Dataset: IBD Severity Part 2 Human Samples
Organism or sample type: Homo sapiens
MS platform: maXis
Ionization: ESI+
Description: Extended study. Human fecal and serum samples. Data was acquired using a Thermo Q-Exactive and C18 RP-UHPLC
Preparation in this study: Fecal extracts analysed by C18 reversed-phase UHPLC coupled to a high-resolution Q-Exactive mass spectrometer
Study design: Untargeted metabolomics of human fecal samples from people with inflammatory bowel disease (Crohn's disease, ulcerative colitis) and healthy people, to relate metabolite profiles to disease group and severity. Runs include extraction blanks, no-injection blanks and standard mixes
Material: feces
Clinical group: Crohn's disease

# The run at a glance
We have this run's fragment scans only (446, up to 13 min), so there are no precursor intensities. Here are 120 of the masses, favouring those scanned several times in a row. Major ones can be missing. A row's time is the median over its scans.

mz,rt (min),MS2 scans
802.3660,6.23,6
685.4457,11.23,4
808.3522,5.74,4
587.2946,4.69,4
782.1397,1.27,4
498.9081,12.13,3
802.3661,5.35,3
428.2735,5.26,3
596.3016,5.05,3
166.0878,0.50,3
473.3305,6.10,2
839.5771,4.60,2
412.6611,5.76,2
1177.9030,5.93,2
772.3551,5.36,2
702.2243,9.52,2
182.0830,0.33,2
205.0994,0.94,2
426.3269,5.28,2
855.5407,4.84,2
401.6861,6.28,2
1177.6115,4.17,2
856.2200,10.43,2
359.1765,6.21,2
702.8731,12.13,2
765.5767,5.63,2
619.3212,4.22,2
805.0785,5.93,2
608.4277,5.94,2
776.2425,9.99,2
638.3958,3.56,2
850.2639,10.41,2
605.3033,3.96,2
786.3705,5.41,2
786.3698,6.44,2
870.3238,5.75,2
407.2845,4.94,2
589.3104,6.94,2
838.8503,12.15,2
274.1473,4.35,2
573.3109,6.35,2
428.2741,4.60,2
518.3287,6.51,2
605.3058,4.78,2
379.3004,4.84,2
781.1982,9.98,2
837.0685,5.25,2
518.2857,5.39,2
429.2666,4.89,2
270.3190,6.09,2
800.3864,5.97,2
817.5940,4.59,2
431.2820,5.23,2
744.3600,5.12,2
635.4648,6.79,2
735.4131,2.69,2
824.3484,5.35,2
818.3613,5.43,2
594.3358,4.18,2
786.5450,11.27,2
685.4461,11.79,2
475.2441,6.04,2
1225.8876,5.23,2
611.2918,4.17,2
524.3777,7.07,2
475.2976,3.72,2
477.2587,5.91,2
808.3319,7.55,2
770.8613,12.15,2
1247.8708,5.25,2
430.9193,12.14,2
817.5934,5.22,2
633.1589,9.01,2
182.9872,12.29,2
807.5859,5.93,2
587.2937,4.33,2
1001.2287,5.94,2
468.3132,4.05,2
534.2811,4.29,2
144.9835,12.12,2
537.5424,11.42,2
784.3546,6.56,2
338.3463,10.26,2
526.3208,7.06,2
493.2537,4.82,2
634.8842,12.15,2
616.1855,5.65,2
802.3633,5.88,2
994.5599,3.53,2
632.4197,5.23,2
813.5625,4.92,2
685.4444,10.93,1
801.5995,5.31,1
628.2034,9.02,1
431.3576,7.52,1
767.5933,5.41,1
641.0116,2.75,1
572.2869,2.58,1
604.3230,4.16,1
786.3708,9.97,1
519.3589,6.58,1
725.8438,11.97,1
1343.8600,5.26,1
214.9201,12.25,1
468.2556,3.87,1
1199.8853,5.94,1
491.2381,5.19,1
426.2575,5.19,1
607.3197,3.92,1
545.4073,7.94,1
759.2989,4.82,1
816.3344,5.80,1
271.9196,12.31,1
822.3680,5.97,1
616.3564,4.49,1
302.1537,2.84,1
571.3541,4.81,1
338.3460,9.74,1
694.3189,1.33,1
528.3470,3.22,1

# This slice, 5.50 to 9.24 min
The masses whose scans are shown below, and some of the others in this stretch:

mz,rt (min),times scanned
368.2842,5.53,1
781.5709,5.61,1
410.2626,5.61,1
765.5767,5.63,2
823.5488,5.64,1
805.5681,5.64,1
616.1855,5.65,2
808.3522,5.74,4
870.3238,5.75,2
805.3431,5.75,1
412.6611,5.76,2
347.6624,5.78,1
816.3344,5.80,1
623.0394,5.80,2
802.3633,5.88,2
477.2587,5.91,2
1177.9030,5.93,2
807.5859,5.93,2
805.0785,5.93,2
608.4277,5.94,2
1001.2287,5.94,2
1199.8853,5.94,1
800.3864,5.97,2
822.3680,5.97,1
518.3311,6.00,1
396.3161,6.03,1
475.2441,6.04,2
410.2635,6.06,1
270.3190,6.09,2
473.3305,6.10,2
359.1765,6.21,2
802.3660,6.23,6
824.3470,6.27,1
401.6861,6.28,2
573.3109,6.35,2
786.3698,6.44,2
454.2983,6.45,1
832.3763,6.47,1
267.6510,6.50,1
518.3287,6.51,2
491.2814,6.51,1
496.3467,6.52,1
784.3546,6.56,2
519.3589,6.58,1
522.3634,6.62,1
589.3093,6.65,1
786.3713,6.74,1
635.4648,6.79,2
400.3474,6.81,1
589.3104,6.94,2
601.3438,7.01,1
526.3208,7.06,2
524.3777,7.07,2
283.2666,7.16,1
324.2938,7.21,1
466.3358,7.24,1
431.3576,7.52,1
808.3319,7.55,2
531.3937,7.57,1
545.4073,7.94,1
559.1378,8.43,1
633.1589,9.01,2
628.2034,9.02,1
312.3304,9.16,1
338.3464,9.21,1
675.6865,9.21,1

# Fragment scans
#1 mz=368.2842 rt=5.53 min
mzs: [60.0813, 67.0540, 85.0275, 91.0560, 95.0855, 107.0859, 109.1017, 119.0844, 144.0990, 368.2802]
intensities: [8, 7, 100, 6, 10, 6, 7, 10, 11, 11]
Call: Ion formula probably C21H38NO4+. This scan alone may not settle the call.
Peaks: 60.0813 = C3H10N+; 67.0540 = C5H7+; 85.0275 = C4H5O2+; 95.0855 = C7H11+; 107.0859 = C8H11+; 109.1017 = C8H13+; 119.0844 = C9H11+; 368.2802 = precursor

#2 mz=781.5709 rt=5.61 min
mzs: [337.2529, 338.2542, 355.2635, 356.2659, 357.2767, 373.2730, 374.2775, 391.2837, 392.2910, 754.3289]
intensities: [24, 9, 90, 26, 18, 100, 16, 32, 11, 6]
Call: Ion formula C48H77O8+; adduct and structure open. Class: Steroids and steroid derivatives.
Peaks: 355.2635 = C24H35O2+; 357.2767 = C24H37O2+; 373.2730 = C24H37O3+; 391.2837 = C24H39O4+

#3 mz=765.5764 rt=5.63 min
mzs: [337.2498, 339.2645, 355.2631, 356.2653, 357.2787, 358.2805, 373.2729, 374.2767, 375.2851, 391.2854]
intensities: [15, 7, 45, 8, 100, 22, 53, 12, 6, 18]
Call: Ion formula probably C48H77O7+.
Peaks: 337.2498 = C24H33O+; 339.2645 = C24H35O+; 355.2631 = C24H35O2+; 357.2787 = C24H37O2+; 373.2729 = C24H37O3+; 375.2851 = C24H39O3+; 391.2854 = C24H39O4+

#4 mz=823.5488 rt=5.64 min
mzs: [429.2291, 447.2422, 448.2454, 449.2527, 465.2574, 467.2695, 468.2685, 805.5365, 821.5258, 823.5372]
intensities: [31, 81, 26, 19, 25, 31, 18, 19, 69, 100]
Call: Ion formula probably C48H80KO8+. This ion alone may not settle the call.
Peaks: 429.2291 = C25H33O6+; 447.2422 = C31H36K+; 465.2574 = C24H42KO6+; 467.2695 = C24H44KO6+; 805.5365 = C48H78KO7+; 823.5372 = precursor

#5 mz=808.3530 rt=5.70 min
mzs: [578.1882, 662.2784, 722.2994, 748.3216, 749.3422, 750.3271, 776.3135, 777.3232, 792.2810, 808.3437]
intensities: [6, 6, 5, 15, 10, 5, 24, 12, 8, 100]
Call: [M+Na]+ of C43H51N3O11; a weak lead is Rifaximin, COC1C=COC2(C)Oc3c(C)c(O)c4c(O)c(c5c(nc6cc(C)ccn65)c4c3C2=O)NC(=O)C(C)=CC=CC(C)C(O)C(C)C(O)C(C)C(OC(C)=O)C1C or something close to it. This scan alone may not settle the call.
Ranked candidates for C43H51N3O11 [M+Na]+: Rifaximin, COC1C=COC2(C)Oc3c(C)c(O)c4c(O)c(c5c(nc6cc(C)ccn65)c4c3C2=O)NC(=O)C(C)=CC=CC(C)C(O)C(C)C(O)C(C)C(OC(C)=O)C1C: 0.37; COC1C=COC2(C)Oc3c(C)c(O)c4c(c3C2=O)C(=N)C(Nc2ccccc2)=C(NC(=O)C(C)=CC=CC(C)C(O)C(C)C(O)C(C)C(OC(C)=O)C1C)C4=O: 0.04; not listed: 0.59
Peaks: 662.2784 = C37H41N3NaO7+; 749.3422 = C42H50N2NaO9+; 776.3135 = C42H47N3NaO10+; 808.3437 = precursor

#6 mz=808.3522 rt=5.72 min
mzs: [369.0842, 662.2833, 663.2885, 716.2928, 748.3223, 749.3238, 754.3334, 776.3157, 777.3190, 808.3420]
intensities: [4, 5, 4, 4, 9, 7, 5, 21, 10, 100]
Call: Tentatively Rifaximin, COC1C=COC2(C)Oc3c(C)c(O)c4c(O)c(c5c(nc6cc(C)ccn65)c4c3C2=O)NC(=O)C(C)=CC=CC(C)C(O)C(C)C(O)C(C)C(OC(C)=O)C1C (C43H51N3O11, [M+Na]+). This scan alone may not settle the call.
Ranked candidates for C43H51N3O11 [M+Na]+: Rifaximin, COC1C=COC2(C)Oc3c(C)c(O)c4c(O)c(c5c(nc6cc(C)ccn65)c4c3C2=O)NC(=O)C(C)=CC=CC(C)C(O)C(C)C(O)C(C)C(OC(C)=O)C1C: 0.50; COC1C=COC2(C)Oc3c(C)c(O)c4c(c3C2=O)C(=N)C(Nc2ccccc2)=C(NC(=O)C(C)=CC=CC(C)C(O)C(C)C(O)C(C)C(OC(C)=O)C1C)C4=O: 0.05; CCc1ccn2c(c1)nc1c3c4c5cc(O)c3c(O)c(c12)NC(=O)C(C)=CC=CC(C)C(O)C(C)C(O)C(C)C(OC(C)=O)C(C)C(OC)C=COC(C)(O5)C4=O: 0.03; COC1C=COC2(C)Oc3c(C)c(O)c4c(O)c(c5c(nc6c(C)cccn65)c4c3C2=O)NC(=O)C(C)=CC=CC(C)C(O)C(C)C(O)C(C)C(OC(C)=O)C1C: 0.03; not listed: 0.39
Peaks: 776.3157 = C42H47N3NaO10+; 808.3420 = precursor

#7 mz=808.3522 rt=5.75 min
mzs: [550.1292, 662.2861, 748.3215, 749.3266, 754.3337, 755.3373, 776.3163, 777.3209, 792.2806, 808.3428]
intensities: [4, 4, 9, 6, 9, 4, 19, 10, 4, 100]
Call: Tentatively Rifaximin, COC1C=COC2(C)Oc3c(C)c(O)c4c(O)c(c5c(nc6cc(C)ccn65)c4c3C2=O)NC(=O)C(C)=CC=CC(C)C(O)C(C)C(O)C(C)C(OC(C)=O)C1C (C43H51N3O11, [M+Na]+). This scan alone may not settle the call.
Ranked candidates for C43H51N3O11 [M+Na]+: Rifaximin, COC1C=COC2(C)Oc3c(C)c(O)c4c(O)c(c5c(nc6cc(C)ccn65)c4c3C2=O)NC(=O)C(C)=CC=CC(C)C(O)C(C)C(O)C(C)C(OC(C)=O)C1C: 0.53; COC1C=COC2(C)Oc3c(C)c(O)c4c(c3C2=O)C(=N)C(Nc2ccccc2)=C(NC(=O)C(C)=CC=CC(C)C(O)C(C)C(O)C(C)C(OC(C)=O)C1C)C4=O: 0.06; CCc1ccn2c(c1)nc1c3c4c5cc(O)c3c(O)c(c12)NC(=O)C(C)=CC=CC(C)C(O)C(C)C(O)C(C)C(OC(C)=O)C(C)C(OC)C=COC(C)(O5)C4=O: 0.04; COC1C=COC2(C)Oc3c(C)c(O)c4c(O)c(c5c(nc6c(C)cccn65)c4c3C2=O)NC(=O)C(C)=CC=CC(C)C(O)C(C)C(O)C(C)C(OC(C)=O)C1C: 0.03; not listed: 0.34
Peaks: 776.3163 = C42H47N3NaO10+

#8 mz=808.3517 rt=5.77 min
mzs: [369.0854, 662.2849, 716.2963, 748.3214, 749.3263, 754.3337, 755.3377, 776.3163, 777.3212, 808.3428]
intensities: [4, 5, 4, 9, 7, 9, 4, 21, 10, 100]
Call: [M+Na]+ of C43H51N3O11; probably Rifaximin, COC1C=COC2(C)Oc3c(C)c(O)c4c(O)c(c5c(nc6cc(C)ccn65)c4c3C2=O)NC(=O)C(C)=CC=CC(C)C(O)C(C)C(O)C(C)C(OC(C)=O)C1C or a near isomer. This scan alone may not settle the call.
Ranked candidates for C43H51N3O11 [M+Na]+: Rifaximin, COC1C=COC2(C)Oc3c(C)c(O)c4c(O)c(c5c(nc6cc(C)ccn65)c4c3C2=O)NC(=O)C(C)=CC=CC(C)C(O)C(C)C(O)C(C)C(OC(C)=O)C1C: 0.47; COC1C=COC2(C)Oc3c(C)c(O)c4c(c3C2=O)C(=N)C(Nc2ccccc2)=C(NC(=O)C(C)=CC=CC(C)C(O)C(C)C(O)C(C)C(OC(C)=O)C1C)C4=O: 0.05; CCc1ccn2c(c1)nc1c3c4c5cc(O)c3c(O)c(c12)NC(=O)C(C)=CC=CC(C)C(O)C(C)C(O)C(C)C(OC(C)=O)C(C)C(OC)C=COC(C)(O5)C4=O: 0.03; COC1C=COC2(C)Oc3c(C)c(O)c4c(O)c(c5c(nc6c(C)cccn65)c4c3C2=O)NC(=O)C(C)=CC=CC(C)C(O)C(C)C(O)C(C)C(OC(C)=O)C1C: 0.03; not listed: 0.42
Peaks: 776.3163 = C42H47N3NaO10+; 808.3428 = precursor

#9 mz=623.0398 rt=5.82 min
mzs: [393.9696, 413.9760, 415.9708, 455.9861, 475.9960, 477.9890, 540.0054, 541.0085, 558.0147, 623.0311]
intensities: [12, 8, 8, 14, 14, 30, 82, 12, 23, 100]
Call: Reads as inorganic or metal-containing ion. This scan alone may not settle the call.

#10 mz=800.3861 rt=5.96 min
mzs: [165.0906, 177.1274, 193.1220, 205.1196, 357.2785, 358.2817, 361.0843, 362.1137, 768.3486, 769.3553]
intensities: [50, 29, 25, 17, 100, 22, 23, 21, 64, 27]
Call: Ion C44H54N3O11+, likely [M+H]+ of C44H53N3O11; structure open. Class: Macrolactams. This scan alone may not settle the call.
Peaks: 165.0906 = C10H13O2+; 177.1274 = C12H17O+; 193.1220 = C12H17O2+; 357.2785 = C24H37O2+; 768.3486 = C43H50N3O10+

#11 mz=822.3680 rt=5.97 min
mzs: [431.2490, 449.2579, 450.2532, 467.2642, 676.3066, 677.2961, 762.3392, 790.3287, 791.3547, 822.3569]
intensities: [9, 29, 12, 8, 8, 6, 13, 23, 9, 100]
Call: Comes out with scan 10, and together they fit one molecule, C44H53N3O11, as [M+H]+ there and [M+Na]+ here. That would make the ion C44H53N3NaO11+.
Peaks: 790.3287 = C43H49N3NaO10+; 822.3569 = precursor

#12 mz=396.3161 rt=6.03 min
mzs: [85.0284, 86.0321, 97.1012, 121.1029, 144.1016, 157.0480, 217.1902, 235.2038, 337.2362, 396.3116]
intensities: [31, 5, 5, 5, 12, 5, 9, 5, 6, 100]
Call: Ion formula probably C23H42NO4+. This scan alone may not settle the call.
Peaks: 85.0284 = C4H5O2+; 97.1012 = C7H13+; 144.1016 = C7H14NO2+; 157.0480 = C7H9O4+; 235.2038 = C16H27O+; 337.2362 = C20H33O4+; 396.3116 = precursor

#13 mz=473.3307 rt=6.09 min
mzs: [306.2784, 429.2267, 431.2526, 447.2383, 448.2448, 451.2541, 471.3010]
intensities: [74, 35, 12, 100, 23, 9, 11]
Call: Ion formula probably C27H46NaO5+. This scan alone may not settle the call.

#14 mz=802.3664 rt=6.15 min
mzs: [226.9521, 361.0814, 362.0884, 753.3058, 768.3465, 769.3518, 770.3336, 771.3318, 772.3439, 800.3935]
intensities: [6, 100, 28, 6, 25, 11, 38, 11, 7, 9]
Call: Ion formula probably C43H52N3O12+. This scan alone may not settle the call.
Ranked candidates for C43H51N3O12 [M+H]+: COC1C=COC2(C)Oc3c(C)c(O)c4c(O)c(c5c(nc6cc(C)ccn65)c4c3C2=O)NC(=O)C(C)=CC=CC(C)C(O)C(C)C(O)C(C)(O)C(OC(C)=O)C1C: 0.07; COC1C=COC2(C)Oc3c(C)c(O)c4c(O)c(c5c(nc6cc(C)ccn65)c4c3C2=O)NC(=O)C(C)=CC=CC(C)C(O)C(C)(O)C(O)C(C)C(OC(C)=O)C1C: 0.06; COC1C=COC2(C)Oc3c(C)c(O)c4c(O)c(c(C=Nc5ccncc5)c(O)c4c3C2=O)NC(=O)C(C)=CC=CC(C)C(O)C(C)C(O)C(C)C(OC(C)=O)C1C: 0.05; COC1C=COC2(C)Oc3c(C)c(O)c4c(O)c(c5c(nc6cc(CO)ccn65)c4c3C2=O)NC(=O)C(C)=CC=CC(C)C(O)C(C)C(O)C(C)C(OC(C)=O)C1C: 0.04; not listed: 0.78
Peaks: 753.3058 = C42H45N2O11+; 772.3439 = C42H50N3O11+

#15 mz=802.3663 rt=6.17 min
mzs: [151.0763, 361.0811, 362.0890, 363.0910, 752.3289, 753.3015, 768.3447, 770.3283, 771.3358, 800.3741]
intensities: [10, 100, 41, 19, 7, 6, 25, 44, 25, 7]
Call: Ion formula probably C43H52N3O12+. This scan alone may not settle the call.
Ranked candidates for C43H51N3O12 [M+H]+: COC1C=COC2(C)Oc3c(C)c(O)c4c(O)c(c5c(nc6cc(C)ccn65)c4c3C2=O)NC(=O)C(C)=CC=CC(C)C(O)C(C)C(O)C(C)(O)C(OC(C)=O)C1C: 0.07; COC1C=COC2(C)Oc3c(C)c(O)c4c(O)c(c5c(nc6cc(C)ccn65)c4c3C2=O)NC(=O)C(C)=CC=CC(C)C(O)C(C)(O)C(O)C(C)C(OC(C)=O)C1C: 0.06; COC1C=COC2(C)Oc3c(C)c(O)c4c(O)c(c(C=Nc5ccncc5)c(O)c4c3C2=O)NC(=O)C(C)=CC=CC(C)C(O)C(C)C(O)C(C)C(OC(C)=O)C1C: 0.05; COC1C=COC2(C)Oc3c(C)c(O)c4c(O)c(c5c(nc6cc(CO)ccn65)c4c3C2=O)NC(=O)C(C)=CC=CC(C)C(O)C(C)C(O)C(C)C(OC(C)=O)C1C: 0.04; not listed: 0.78
Peaks: 151.0763 = C9H11O2+; 752.3289 = C39H50N3O12+; 753.3015 = C42H45N2O11+; 770.3283 = C42H48N3O11+

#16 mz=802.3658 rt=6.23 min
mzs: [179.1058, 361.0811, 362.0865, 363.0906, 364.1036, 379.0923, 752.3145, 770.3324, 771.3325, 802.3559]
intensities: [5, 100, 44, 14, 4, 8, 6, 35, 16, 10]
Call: Ion formula probably C43H52N3O12+. This scan alone may not settle the call.
Ranked candidates for C43H51N3O12 [M+H]+: COC1C=COC2(C)Oc3c(C)c(O)c4c(O)c(c5c(nc6cc(C)ccn65)c4c3C2=O)NC(=O)C(C)=CC=CC(C)C(O)C(C)C(O)C(C)(O)C(OC(C)=O)C1C: 0.07; COC1C=COC2(C)Oc3c(C)c(O)c4c(O)c(c5c(nc6cc(C)ccn65)c4c3C2=O)NC(=O)C(C)=CC=CC(C)C(O)C(C)(O)C(O)C(C)C(OC(C)=O)C1C: 0.06; COC1C=COC2(C)Oc3c(C)c(O)c4c(O)c(c(C=Nc5ccncc5)c(O)c4c3C2=O)NC(=O)C(C)=CC=CC(C)C(O)C(C)C(O)C(C)C(OC(C)=O)C1C: 0.05; COC1C=COC2(C)Oc3c(C)c(O)c4c(O)c(c5c(nc6cc(CO)ccn65)c4c3C2=O)NC(=O)C(C)=CC=CC(C)C(O)C(C)C(O)C(C)C(OC(C)=O)C1C: 0.04; not listed: 0.78
Peaks: 179.1058 = C11H15O2+; 752.3145 = C42H46N3O10+; 770.3324 = C42H48N3O11+; 802.3559 = precursor

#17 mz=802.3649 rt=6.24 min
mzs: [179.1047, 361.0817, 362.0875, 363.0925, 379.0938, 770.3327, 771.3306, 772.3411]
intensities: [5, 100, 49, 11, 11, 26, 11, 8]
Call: Ion formula probably C43H52N3O12+. This scan alone may not settle the call.
Ranked candidates for C43H51N3O12 [M+H]+: COC1C=COC2(C)Oc3c(C)c(O)c4c(O)c(c5c(nc6cc(C)ccn65)c4c3C2=O)NC(=O)C(C)=CC=CC(C)C(O)C(C)C(O)C(C)(O)C(OC(C)=O)C1C: 0.07; COC1C=COC2(C)Oc3c(C)c(O)c4c(O)c(c5c(nc6cc(C)ccn65)c4c3C2=O)NC(=O)C(C)=CC=CC(C)C(O)C(C)(O)C(O)C(C)C(OC(C)=O)C1C: 0.06; COC1C=COC2(C)Oc3c(C)c(O)c4c(O)c(c(C=Nc5ccncc5)c(O)c4c3C2=O)NC(=O)C(C)=CC=CC(C)C(O)C(C)C(O)C(C)C(OC(C)=O)C1C: 0.05; COC1C=COC2(C)Oc3c(C)c(O)c4c(O)c(c5c(nc6cc(CO)ccn65)c4c3C2=O)NC(=O)C(C)=CC=CC(C)C(O)C(C)C(O)C(C)C(OC(C)=O)C1C: 0.04; not listed: 0.78
Peaks: 179.1047 = C11H15O2+; 770.3327 = C42H48N3O11+; 772.3411 = C42H50N3O11+

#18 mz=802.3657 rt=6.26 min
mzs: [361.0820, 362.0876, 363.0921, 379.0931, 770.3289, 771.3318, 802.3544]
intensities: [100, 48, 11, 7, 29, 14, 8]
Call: Ion C43H52N3O12+, likely [M+H]+ of C43H51N3O12; structure open.
Ranked candidates for C43H51N3O12 [M+H]+: COC1C=COC2(C)Oc3c(C)c(O)c4c(O)c(c5c(nc6cc(C)ccn65)c4c3C2=O)NC(=O)C(C)=CC=CC(C)C(O)C(C)C(O)C(C)(O)C(OC(C)=O)C1C: 0.11; COC1C=COC2(C)Oc3c(C)c(O)c4c(O)c(c5c(nc6cc(C)ccn65)c4c3C2=O)NC(=O)C(C)=CC=CC(C)C(O)C(C)(O)C(O)C(C)C(OC(C)=O)C1C: 0.09; COC1C=COC2(C)Oc3c(C)c(O)c4c(O)c(c(C=Nc5ccncc5)c(O)c4c3C2=O)NC(=O)C(C)=CC=CC(C)C(O)C(C)C(O)C(C)C(OC(C)=O)C1C: 0.07; COC1C=COC2(C)Oc3c(C)c(O)c4c(O)c(c5c(nc6cc(CO)ccn65)c4c3C2=O)NC(=O)C(C)=CC=CC(C)C(O)C(C)C(O)C(C)C(OC(C)=O)C1C: 0.06; COC1C=COC2(C)Oc3c(C)c(O)c4c(O)c(c(C=Nc5ccccn5)c(O)c4c3C2=O)NC(=O)C(C)=CC=CC(C)C(O)C(C)C(O)C(C)C(OC(C)=O)C1C: 0.04; not listed: 0.63
Peaks: 770.3289 = C42H48N3O11+; 802.3544 = precursor

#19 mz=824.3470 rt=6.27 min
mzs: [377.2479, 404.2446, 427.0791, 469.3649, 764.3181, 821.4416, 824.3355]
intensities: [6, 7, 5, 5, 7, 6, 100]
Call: Elutes with scan 18, and together they fit one molecule, C43H51N3O12, as [M+H]+ there and [M+Na]+ here. So this ion is probably C43H51N3NaO12+.

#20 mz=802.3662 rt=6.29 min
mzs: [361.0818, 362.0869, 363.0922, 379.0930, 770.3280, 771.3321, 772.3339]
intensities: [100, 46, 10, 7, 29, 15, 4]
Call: Ion formula probably C43H52N3O12+. This scan alone may not settle the call.
Ranked candidates for C43H51N3O12 [M+H]+: COC1C=COC2(C)Oc3c(C)c(O)c4c(O)c(c5c(nc6cc(C)ccn65)c4c3C2=O)NC(=O)C(C)=CC=CC(C)C(O)C(C)C(O)C(C)(O)C(OC(C)=O)C1C: 0.07; COC1C=COC2(C)Oc3c(C)c(O)c4c(O)c(c5c(nc6cc(C)ccn65)c4c3C2=O)NC(=O)C(C)=CC=CC(C)C(O)C(C)(O)C(O)C(C)C(OC(C)=O)C1C: 0.06; COC1C=COC2(C)Oc3c(C)c(O)c4c(O)c(c(C=Nc5ccncc5)c(O)c4c3C2=O)NC(=O)C(C)=CC=CC(C)C(O)C(C)C(O)C(C)C(OC(C)=O)C1C: 0.05; COC1C=COC2(C)Oc3c(C)c(O)c4c(O)c(c5c(nc6cc(CO)ccn65)c4c3C2=O)NC(=O)C(C)=CC=CC(C)C(O)C(C)C(O)C(C)C(OC(C)=O)C1C: 0.04; not listed: 0.78
Peaks: 770.3280 = C42H48N3O11+

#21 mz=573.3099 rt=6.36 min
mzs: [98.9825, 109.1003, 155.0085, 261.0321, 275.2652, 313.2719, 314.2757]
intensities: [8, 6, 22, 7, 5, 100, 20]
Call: Likely the lipid LPI 16:0 (C25H49O12P, [M+H]+).
Peaks: 98.9825 = H4O4P+; 109.1003 = C8H13+; 155.0085 = C3H8O5P+; 313.2719 = C19H37O3+

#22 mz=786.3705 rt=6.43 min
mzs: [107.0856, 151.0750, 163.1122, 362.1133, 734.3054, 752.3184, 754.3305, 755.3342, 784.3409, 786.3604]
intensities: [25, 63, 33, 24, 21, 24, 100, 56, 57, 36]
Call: [M+H]+ of C43H51N3O11; probably Rifaximin, COC1C=COC2(C)Oc3c(C)c(O)c4c(O)c(c5c(nc6cc(C)ccn65)c4c3C2=O)NC(=O)C(C)=CC=CC(C)C(O)C(C)C(O)C(C)C(OC(C)=O)C1C or a near isomer.
Ranked candidates for C43H51N3O11 [M+H]+: Rifaximin, COC1C=COC2(C)Oc3c(C)c(O)c4c(O)c(c5c(nc6cc(C)ccn65)c4c3C2=O)NC(=O)C(C)=CC=CC(C)C(O)C(C)C(O)C(C)C(OC(C)=O)C1C: 0.11; not listed: 0.89
Peaks: 107.0856 = C8H11+; 151.0750 = C9H11O2+; 163.1122 = C11H15O+; 734.3054 = C42H44N3O9+; 752.3184 = C42H46N3O10+; 754.3305 = C42H48N3O10+; 786.3604 = precursor

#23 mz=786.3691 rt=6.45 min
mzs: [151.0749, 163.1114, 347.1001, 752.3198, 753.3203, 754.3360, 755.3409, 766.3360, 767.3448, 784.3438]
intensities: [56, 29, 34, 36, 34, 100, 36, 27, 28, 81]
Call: Rifaximin, COC1C=COC2(C)Oc3c(C)c(O)c4c(O)c(c5c(nc6cc(C)ccn65)c4c3C2=O)NC(=O)C(C)=CC=CC(C)C(O)C(C)C(O)C(C)C(OC(C)=O)C1C or a close isomer (C43H51N3O11, [M+H]+).
Ranked candidates for C43H51N3O11 [M+H]+: Rifaximin, COC1C=COC2(C)Oc3c(C)c(O)c4c(O)c(c5c(nc6cc(C)ccn65)c4c3C2=O)NC(=O)C(C)=CC=CC(C)C(O)C(C)C(O)C(C)C(OC(C)=O)C1C: 0.11; not listed: 0.89
Peaks: 151.0749 = C9H11O2+; 163.1114 = C11H15O+; 347.1001 = C20H15N2O4+; 752.3198 = C42H46N3O10+; 754.3360 = C42H48N3O10+

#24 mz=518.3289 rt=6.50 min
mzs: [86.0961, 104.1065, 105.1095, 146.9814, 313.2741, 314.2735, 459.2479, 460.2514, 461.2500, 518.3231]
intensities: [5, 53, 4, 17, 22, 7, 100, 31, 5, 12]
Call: Lipid LPC 16:0 (C24H50NO7P, [M+Na]+); chains and positions are not fixed.
Peaks: 86.0961 = C5H12N+; 104.1065 = C5H14NO+; 146.9814 = C2H5NaO4P+; 313.2741 = C19H37O3+; 459.2479 = C21H41NaO7P+; 518.3231 = precursor

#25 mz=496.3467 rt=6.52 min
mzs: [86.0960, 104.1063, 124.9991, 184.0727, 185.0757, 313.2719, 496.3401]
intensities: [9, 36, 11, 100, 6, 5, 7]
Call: Comes out with scan 24, and together they fit one molecule, C24H50NO7P, as [M+Na]+ there and [M+H]+ here. So this ion is probably C24H51NO7P+.
Peaks: 86.0960 = C5H12N+; 104.1063 = C5H14NO+; 124.9991 = C2H6O4P+; 313.2719 = C19H37O3+; 496.3401 = precursor

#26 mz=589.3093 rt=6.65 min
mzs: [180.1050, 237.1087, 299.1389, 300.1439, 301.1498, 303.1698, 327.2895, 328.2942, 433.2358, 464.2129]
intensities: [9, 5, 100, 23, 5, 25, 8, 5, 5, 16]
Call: [M+H]+ of C33H40N4O6; a weak lead is C=CC1=C(C)C(Cc2[nH]c(Cc3[nH]c(C=C4NC(=O)C(C)=C4CC)c(C)c3CCC(=O)O)c(CCC(=O)O)c2C)NC1=O or something close to it. Class: Tetrapyrroles and derivatives.
Peaks: 464.2129 = C26H30N3O5+

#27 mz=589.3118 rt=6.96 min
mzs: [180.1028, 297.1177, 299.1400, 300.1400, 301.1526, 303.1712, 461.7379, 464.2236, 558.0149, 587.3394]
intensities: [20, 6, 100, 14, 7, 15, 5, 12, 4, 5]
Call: [M+H]+ of C33H40N4O6; a weak lead is C=CC1=C(C)C(Cc2[nH]c(Cc3[nH]c(C=C4NC(=O)C(C)=C4CC)c(C)c3CCC(=O)O)c(CCC(=O)O)c2C)NC1=O or something close to it. Class: Tetrapyrroles and derivatives.
Peaks: 180.1028 = C10H14NO2+; 297.1177 = C12H17N4O5+; 301.1526 = C17H21N2O3+; 464.2236 = C31H30NO3+

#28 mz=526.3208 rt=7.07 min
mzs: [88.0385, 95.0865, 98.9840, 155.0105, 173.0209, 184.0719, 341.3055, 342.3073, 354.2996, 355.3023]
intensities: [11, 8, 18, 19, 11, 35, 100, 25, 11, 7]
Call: Likely the lipid LPS 18:0 (C24H48NO9P, [M+H]+).
Peaks: 88.0385 = C3H6NO2+; 95.0865 = C7H11+; 98.9840 = H4O4P+; 184.0719 = C5H15NO4P+; 341.3055 = C21H41O3+; 354.2996 = C21H40NO3+

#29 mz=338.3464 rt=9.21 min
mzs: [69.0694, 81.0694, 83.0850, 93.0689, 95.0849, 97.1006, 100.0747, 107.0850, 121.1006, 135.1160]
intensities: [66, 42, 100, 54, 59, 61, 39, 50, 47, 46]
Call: Ion C22H44NO+, likely [M+H]+ of C22H43NO; structure open.
Peaks: 69.0694 = C5H9+; 81.0694 = C6H9+; 83.0850 = C6H11+; 93.0689 = C7H9+; 95.0849 = C7H11+; 97.1006 = C7H13+; 100.0747 = C5H10NO+; 107.0850 = C8H11+; 121.1006 = C9H13+; 135.1160 = C10H15+

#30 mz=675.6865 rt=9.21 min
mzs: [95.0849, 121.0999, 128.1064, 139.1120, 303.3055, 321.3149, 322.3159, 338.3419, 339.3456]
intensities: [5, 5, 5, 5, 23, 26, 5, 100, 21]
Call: Elutes with scan 29, and together they fit one molecule, C22H43NO, as [M+H]+ there and [2M+H]+ here. That would make the ion C44H87N2O2+.
Peaks: 95.0849 = C7H11+; 121.0999 = C9H13+; 128.1064 = C7H14NO+; 139.1120 = C9H15O+; 303.3055 = C22H39+; 321.3149 = C22H41O+; 338.3419 = C22H44NO+

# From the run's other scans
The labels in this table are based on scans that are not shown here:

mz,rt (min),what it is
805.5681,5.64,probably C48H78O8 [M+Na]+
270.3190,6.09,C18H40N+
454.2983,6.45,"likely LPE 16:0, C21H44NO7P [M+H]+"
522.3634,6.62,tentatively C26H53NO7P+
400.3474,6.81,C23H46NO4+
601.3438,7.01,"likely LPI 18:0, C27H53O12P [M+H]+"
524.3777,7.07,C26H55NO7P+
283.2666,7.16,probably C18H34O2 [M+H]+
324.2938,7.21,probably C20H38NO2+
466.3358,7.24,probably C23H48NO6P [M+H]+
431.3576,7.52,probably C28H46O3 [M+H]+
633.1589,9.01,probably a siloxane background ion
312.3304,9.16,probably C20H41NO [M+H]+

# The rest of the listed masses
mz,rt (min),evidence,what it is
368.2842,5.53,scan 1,tentatively C21H38NO4+
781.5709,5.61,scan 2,C48H77O8+
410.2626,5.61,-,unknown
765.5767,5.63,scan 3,tentatively C48H77O7+
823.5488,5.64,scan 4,tentatively C48H80KO8+
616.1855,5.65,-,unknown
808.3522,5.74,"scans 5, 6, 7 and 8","likely Rifaximin or an isomer, C43H51N3O11 [M+Na]+"
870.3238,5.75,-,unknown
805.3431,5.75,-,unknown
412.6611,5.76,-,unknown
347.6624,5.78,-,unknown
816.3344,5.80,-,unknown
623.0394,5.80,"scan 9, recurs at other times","probably an inorganic or metal-containing ion (perhaps background, or a peak's tail)"
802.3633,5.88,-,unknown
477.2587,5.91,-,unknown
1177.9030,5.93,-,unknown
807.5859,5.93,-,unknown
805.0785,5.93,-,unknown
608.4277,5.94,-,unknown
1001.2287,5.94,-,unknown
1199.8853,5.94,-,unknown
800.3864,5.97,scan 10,probably C44H53N3O11 [M+H]+
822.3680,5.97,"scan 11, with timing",probably [M+Na]+ of the molecule that gives 800.3864 (C44H53N3O11)
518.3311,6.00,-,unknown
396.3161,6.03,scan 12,tentatively C23H42NO4+
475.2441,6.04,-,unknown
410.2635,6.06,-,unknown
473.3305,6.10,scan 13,tentatively C27H46NaO5+
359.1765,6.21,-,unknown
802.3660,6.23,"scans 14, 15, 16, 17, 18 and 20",probably C43H51N3O12 [M+H]+
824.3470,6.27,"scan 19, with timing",probably [M+Na]+ of the molecule that gives 802.3660 (C43H51N3O12)
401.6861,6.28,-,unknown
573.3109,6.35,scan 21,"likely LPI 16:0, C25H49O12P [M+H]+"
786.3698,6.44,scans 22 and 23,"likely Rifaximin or an isomer, C43H51N3O11 [M+H]+"
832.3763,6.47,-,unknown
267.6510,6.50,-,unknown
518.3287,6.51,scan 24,"LPC 16:0, C24H50NO7P [M+Na]+"
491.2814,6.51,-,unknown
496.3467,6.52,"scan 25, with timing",probably [M+H]+ of the molecule that gives 518.3287 (LPC 16:0)
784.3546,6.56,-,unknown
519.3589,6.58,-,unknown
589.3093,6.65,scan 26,"tentatively C=CC1=C(C)C(Cc2[nH]c(Cc3[nH]c(C=C4NC(=O)C(C)=C4CC)c(C)c3CCC(=O)O)c(CCC(=O)O)c2C)NC1=O or an isomer, C33H40N4O6 [M+H]+"
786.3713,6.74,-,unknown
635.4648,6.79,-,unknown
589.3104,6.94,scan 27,"tentatively C=CC1=C(C)C(Cc2[nH]c(Cc3[nH]c(C=C4NC(=O)C(C)=C4CC)c(C)c3CCC(=O)O)c(CCC(=O)O)c2C)NC1=O or an isomer, C33H40N4O6 [M+H]+"
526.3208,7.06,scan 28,"likely LPS 18:0, C24H48NO9P [M+H]+"
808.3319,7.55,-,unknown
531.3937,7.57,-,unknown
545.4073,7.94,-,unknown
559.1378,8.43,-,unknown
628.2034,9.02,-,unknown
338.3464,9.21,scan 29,probably C22H43NO [M+H]+
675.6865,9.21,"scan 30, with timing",probably [2M+H]+ of the molecule that gives 338.3464 (C22H43NO)

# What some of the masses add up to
- At 5.97 min, 2 masses probably come from one molecule, C44H53N3O11: 800.3864 [M+H]+ and 822.3680 [M+Na]+.
- At 6.23 min, 2 masses probably come from one molecule, C43H51N3O12: 802.3660 [M+H]+ and 824.3470 [M+Na]+.
- At 6.51 min, 2 masses probably come from one molecule, LPC 16:0 (C24H50NO7P): 518.3287 [M+Na]+ and 496.3467 [M+H]+.
- At 9.21 min, 2 masses probably come from one molecule, C22H43NO: 338.3464 [M+H]+ and 675.6865 [2M+H]+.